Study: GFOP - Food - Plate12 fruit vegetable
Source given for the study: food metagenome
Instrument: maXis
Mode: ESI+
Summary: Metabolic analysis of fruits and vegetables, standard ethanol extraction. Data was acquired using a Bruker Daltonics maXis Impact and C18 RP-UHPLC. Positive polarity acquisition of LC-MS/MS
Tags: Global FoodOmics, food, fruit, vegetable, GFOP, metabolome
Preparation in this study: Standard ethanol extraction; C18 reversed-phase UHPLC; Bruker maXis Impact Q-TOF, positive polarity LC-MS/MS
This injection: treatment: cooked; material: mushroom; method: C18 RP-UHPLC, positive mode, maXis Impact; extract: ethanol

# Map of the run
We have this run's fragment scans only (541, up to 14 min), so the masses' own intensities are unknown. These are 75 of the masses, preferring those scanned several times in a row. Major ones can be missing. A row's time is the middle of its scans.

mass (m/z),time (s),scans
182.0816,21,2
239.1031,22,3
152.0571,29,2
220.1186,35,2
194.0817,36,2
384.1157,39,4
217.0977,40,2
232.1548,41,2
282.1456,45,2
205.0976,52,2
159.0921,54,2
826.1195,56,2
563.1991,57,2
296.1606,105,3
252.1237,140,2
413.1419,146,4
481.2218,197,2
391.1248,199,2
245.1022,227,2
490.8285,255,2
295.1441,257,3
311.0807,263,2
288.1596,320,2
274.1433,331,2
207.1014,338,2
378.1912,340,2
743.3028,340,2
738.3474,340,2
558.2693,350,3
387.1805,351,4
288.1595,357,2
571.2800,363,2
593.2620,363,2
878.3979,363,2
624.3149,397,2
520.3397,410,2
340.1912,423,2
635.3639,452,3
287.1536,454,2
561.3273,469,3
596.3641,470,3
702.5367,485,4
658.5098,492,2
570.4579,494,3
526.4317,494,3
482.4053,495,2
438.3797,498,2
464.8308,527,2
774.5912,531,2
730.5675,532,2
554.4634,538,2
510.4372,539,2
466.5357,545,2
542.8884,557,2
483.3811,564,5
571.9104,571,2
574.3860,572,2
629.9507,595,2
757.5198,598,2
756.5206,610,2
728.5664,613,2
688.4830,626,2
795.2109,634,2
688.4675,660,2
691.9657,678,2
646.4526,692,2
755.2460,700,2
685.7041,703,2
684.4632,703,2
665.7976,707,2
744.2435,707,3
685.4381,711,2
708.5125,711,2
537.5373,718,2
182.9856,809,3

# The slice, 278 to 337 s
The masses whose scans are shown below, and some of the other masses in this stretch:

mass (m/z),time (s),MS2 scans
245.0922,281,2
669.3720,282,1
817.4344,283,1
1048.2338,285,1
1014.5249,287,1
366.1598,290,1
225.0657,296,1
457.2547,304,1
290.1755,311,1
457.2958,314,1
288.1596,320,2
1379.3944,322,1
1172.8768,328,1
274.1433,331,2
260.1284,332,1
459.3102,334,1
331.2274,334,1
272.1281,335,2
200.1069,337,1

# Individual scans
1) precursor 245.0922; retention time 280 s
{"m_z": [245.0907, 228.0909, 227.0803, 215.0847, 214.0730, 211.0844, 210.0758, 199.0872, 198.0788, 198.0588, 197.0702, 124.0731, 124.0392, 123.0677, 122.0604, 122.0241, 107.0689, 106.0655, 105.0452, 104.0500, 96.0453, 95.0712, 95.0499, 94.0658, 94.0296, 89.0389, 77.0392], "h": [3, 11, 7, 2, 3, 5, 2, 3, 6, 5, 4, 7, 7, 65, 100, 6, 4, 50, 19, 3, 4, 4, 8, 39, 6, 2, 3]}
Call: Ion C13H13N2O3+, likely [M+H]+ of C13H12N2O3; structure open.
Peak assignments: 94.0296 = C5H4NO+ | 94.0658 = C6H8N+ | 95.0499 = C6H7O+ | 96.0453 = C5H6NO+ | 105.0452 = C6H5N2+ | 106.0655 = C7H8N+ | 122.0241 = C6H4NO2+ | 122.0604 = C7H8NO+ | 123.0677 = C7H9NO+• | 124.0392 = C6H6NO2+ | 228.0909 = C13H12N2O2+• | 245.0907 = precursor

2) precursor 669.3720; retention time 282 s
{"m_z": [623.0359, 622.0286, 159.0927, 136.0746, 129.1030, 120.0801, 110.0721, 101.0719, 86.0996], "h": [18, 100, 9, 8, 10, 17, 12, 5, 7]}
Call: Low-mass fragments fit 129.1030 C6H13N2O+, 120.0801 C8H10N+, 101.0719 C4H9N2O+. Often a marker: 120.0801 (phenylalanine immonium); isomers are possible.

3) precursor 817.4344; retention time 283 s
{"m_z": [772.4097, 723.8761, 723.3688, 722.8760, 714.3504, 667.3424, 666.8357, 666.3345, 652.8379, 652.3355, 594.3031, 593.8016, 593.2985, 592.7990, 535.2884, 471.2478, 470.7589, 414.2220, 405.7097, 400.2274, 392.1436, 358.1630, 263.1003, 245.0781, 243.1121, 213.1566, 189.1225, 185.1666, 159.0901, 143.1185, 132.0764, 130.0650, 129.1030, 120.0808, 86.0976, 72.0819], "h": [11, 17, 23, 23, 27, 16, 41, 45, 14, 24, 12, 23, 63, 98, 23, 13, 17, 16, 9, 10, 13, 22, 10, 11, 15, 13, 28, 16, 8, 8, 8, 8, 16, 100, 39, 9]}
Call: Low-mass fragments fit 143.1185 C7H15N2O+, 130.0650 C9H8N+, 129.1030 C6H13N2O+, 120.0808 C8H10N+, 86.0976 C5H12N+. Often a marker: 120.0808 (phenylalanine immonium), 86.0976 (leucine or isoleucine immonium); isomers are possible.

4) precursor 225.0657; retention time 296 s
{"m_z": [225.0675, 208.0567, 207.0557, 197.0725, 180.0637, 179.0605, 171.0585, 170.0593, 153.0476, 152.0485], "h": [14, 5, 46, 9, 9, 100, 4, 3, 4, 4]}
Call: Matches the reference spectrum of phenazine-1-carboxylic acid. Formula C13H8N2O2, ion [M+H]+, structure O=C(O)c1cccc2nc3ccccc3nc12. Class: Organoheterocyclic compounds > Diazanaphthalenes.
Peak assignments: 170.0593 = C11H8NO+ loss of C2HNO | 179.0605 = C12H7N2+ loss of CH2O2 | 207.0557 = C13H7N2O+ loss of H2O | 225.0675 = precursor

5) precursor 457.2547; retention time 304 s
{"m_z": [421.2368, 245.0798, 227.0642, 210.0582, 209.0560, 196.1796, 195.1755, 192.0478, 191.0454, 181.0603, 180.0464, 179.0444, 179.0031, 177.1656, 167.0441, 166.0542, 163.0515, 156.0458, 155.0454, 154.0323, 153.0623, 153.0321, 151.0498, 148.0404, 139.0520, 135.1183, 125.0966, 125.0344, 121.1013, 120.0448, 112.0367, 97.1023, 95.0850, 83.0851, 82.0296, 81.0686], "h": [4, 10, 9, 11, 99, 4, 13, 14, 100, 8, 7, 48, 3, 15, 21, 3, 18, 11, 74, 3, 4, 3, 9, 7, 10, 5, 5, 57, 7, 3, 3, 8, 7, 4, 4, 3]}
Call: Low-mass fragments fit 155.0454 C6H7N2O3+, 125.0966 C8H13O+, 125.0344 C5H5N2O2+, 121.1013 C9H13+, 97.1023 C7H13+, 95.0850 C7H11+.

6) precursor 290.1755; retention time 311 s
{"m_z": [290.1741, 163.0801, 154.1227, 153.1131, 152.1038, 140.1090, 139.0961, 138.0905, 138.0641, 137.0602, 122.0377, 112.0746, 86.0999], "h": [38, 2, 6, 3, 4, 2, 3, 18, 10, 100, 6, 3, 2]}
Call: Formula candidates: C17H24NO3+, score 0.30.

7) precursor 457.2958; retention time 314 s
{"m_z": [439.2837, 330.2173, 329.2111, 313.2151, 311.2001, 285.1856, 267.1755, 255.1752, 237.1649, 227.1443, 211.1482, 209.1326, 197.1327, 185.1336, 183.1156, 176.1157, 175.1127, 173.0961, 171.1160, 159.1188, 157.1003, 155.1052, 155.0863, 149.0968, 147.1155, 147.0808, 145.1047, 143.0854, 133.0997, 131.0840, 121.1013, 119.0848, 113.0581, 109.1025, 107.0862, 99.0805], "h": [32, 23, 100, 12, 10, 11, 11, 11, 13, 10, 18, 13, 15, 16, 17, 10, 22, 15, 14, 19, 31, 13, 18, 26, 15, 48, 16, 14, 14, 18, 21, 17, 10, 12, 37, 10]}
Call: Ion formula C28H41O5+; adduct and structure open.
Peak assignments: 99.0805 = C6H11O+ | 107.0862 = C8H11+ | 119.0848 = C9H11+ | 121.1013 = C9H13+ | 143.0854 = C11H11+ | 147.0808 = C10H11O+ | 149.0968 = C10H13O+ | 155.0863 = C12H11+ | 173.0961 = C12H13O+ | 175.1127 = C12H15O+ | 185.1336 = C14H17+ | 197.1327 = C15H17+ | 209.1326 = C16H17+ | 211.1482 = C16H19+ | 227.1443 = C16H19O+ | 237.1649 = C18H21+ | 255.1752 = C18H23O+ | 267.1755 = C19H23O+ | 285.1856 = C19H25O2+ | 311.2001 = C21H27O2+ | 313.2151 = C21H29O2+ | 329.2111 = C21H29O3+ | 439.2837 = C28H39O4+ loss of H2O

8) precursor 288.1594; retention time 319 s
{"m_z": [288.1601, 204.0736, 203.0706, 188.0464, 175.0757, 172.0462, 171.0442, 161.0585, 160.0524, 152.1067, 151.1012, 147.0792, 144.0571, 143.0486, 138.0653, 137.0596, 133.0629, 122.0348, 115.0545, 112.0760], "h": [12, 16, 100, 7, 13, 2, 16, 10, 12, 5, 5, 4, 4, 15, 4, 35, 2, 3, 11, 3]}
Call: Ion formula C17H22NO3+; adduct and structure open. Likely class: Phenols.
Peak assignments: 115.0545 = C9H7+ | 137.0596 = C8H9O2+ | 143.0486 = C10H7O+ | 152.1067 = C9H14NO+ | 160.0524 = C10H8O2+• | 171.0442 = C11H7O2+ | 175.0757 = C11H11O2+ | 203.0706 = C12H11O3+ loss of C5H11N | 288.1601 = precursor

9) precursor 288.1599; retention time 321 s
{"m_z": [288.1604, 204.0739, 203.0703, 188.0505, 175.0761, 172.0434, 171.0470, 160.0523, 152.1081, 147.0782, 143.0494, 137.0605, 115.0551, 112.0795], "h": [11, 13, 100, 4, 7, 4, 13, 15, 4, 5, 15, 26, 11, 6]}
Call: Ion formula C17H22NO3+; adduct and structure open. Likely class: Phenols.
Peak assignments: 115.0551 = C9H7+ | 137.0605 = C8H9O2+ | 143.0494 = C10H7O+ | 152.1081 = C9H14NO+ | 160.0523 = C10H8O2+• | 175.0761 = C11H11O2+ | 203.0703 = C12H11O3+ loss of C5H11N | 288.1604 = precursor

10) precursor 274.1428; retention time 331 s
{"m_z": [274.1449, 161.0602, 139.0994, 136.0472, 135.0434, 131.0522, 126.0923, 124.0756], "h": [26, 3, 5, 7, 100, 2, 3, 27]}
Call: Likely Piperamide-C5:1, O=C(C=CCCc1ccc2c(c1)OCO2)N1CCCC1 (C16H19NO3, [M+H]+). Likely class: Benzodioxoles.
Peak assignments: 124.0756 = C7H10NO+ | 135.0434 = C8H7O2+ methylenedioxybenzyl or methoxybenzoyl | 274.1449 = precursor
Ranked candidates for C16H19NO3 [M+H]+: Piperamide-C5:1, O=C(C=CCCc1ccc2c(c1)OCO2)N1CCCC1 (0.71) | something else (0.29)

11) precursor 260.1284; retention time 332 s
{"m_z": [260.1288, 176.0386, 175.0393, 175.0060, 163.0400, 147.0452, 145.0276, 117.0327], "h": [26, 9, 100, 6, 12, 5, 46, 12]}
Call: C15H17NO3, seen as [M+H]+. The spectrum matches Ilepcimide, O=C(C=Cc1ccc2c(c1)OCO2)N1CCCCC1 (MSI level 2). (Phenylpropanoids and polyketides / Cinnamic acids and derivatives).
Peak assignments: 145.0276 = C9H5O2+ | 147.0452 = C9H7O2+ coumaroyl acylium | 163.0400 = C9H7O3+ caffeoyl acylium | 175.0393 = C10H7O3+ loss of C5H11N | 260.1288 = precursor

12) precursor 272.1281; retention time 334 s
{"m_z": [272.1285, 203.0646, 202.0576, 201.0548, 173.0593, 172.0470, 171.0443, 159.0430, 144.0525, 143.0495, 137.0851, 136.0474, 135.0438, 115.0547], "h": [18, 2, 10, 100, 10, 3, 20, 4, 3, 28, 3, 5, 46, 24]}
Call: Piperyline, C16H17NO3, [M+H]+, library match (level 2). SMILES O=C(C=CC=Cc1ccc2c(c1)OCO2)N1CCCC1. (Organoheterocyclic compounds > Benzodioxoles).
Peak assignments: 115.0547 = C9H7+ | 135.0438 = C8H7O2+ | 143.0495 = C10H7O+ | 171.0443 = C11H7O2+ | 173.0593 = C11H9O2+ loss of C5H9NO | 201.0548 = C12H9O3+ loss of C4H9N | 272.1285 = precursor

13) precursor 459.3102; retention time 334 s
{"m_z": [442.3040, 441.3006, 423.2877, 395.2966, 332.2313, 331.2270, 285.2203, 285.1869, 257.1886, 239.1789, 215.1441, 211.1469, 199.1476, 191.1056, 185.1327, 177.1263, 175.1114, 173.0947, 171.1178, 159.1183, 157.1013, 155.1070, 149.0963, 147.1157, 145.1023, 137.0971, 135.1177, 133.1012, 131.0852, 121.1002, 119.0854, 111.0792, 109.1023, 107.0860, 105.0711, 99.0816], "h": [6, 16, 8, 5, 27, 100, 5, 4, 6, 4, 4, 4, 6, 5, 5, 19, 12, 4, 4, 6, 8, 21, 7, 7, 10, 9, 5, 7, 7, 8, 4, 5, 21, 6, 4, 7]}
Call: Best ion formula, uncertain: C28H43O5+.
Peak assignments: 99.0816 = C6H11O+ | 107.0860 = C8H11+ | 109.1023 = C8H13+ | 131.0852 = C10H11+ | 133.1012 = C10H13+ | 135.1177 = C10H15+ | 137.0971 = C9H13O+ | 145.1023 = C11H13+ | 149.0963 = C10H13O+ | 155.1070 = C9H15O2+ | 157.1013 = C12H13+ | 171.1178 = C13H15+ | 175.1114 = C12H15O+ | 185.1327 = C14H17+ | 199.1476 = C15H19+ | 215.1441 = C15H19O+ | 239.1789 = C18H23+ | 285.1869 = C19H25O2+ | 285.2203 = C20H29O+ | 331.2270 = C21H31O3+ | 395.2966 = C27H39O2+ loss of CH2O2 + H2O | 423.2877 = C28H39O3+ loss of 2 H2O | 441.3006 = C28H41O4+ loss of H2O

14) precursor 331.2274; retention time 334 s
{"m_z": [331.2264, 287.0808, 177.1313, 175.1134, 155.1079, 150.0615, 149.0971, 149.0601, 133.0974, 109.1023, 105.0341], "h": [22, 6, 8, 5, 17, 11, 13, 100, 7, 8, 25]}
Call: Formula candidates: C21H31O3+, score 0.71. The first would be C21H30O3 as [M+H]+. If C21H31O3+: peaks explained: 149.0971 C10H13O+, 149.0601 C9H9O2+, 109.1023 C8H13+, 105.0341 C7H5O+.

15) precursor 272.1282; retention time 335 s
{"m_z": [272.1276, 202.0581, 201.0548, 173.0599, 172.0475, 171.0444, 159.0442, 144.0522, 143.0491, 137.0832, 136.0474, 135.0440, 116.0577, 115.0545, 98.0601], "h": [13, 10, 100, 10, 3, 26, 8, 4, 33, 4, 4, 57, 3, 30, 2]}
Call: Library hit: Piperyline; C16H17NO3; [M+H]+; C1Oc2ccc(C=CC=CC(=O)N3CCCC3)cc2O1. Belongs to Organoheterocyclic compounds > Benzodioxoles.
Peak assignments: 98.0601 = C5H8NO+ | 115.0545 = C9H7+ | 135.0440 = C8H7O2+ | 143.0491 = C10H7O+ | 159.0442 = C10H7O2+ | 171.0444 = C11H7O2+ | 173.0599 = C11H9O2+ loss of C5H9NO | 201.0548 = C12H9O3+ loss of C4H9N | 272.1276 = precursor

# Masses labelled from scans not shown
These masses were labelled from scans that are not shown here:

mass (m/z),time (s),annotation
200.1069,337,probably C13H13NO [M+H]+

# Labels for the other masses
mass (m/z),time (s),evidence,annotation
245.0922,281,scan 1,probably C13H12N2O3 [M+H]+
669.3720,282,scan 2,unlabelled
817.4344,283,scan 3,unlabelled
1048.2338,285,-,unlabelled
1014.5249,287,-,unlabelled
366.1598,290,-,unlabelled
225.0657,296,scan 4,"putatively phenazine-1-carboxylic acid, C13H8N2O2 [M+H]+"
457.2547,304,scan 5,unlabelled
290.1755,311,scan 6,unlabelled
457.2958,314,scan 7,C28H41O5+
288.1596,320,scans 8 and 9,C17H22NO3+
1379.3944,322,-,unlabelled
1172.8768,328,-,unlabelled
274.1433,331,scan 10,"likely Piperamide-C5:1, C16H19NO3 [M+H]+"
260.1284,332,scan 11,"putatively Ilepcimide, C15H17NO3 [M+H]+"
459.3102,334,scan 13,tentatively C28H43O5+
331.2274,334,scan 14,unlabelled
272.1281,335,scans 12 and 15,"putatively Piperyline, C16H17NO3 [M+H]+"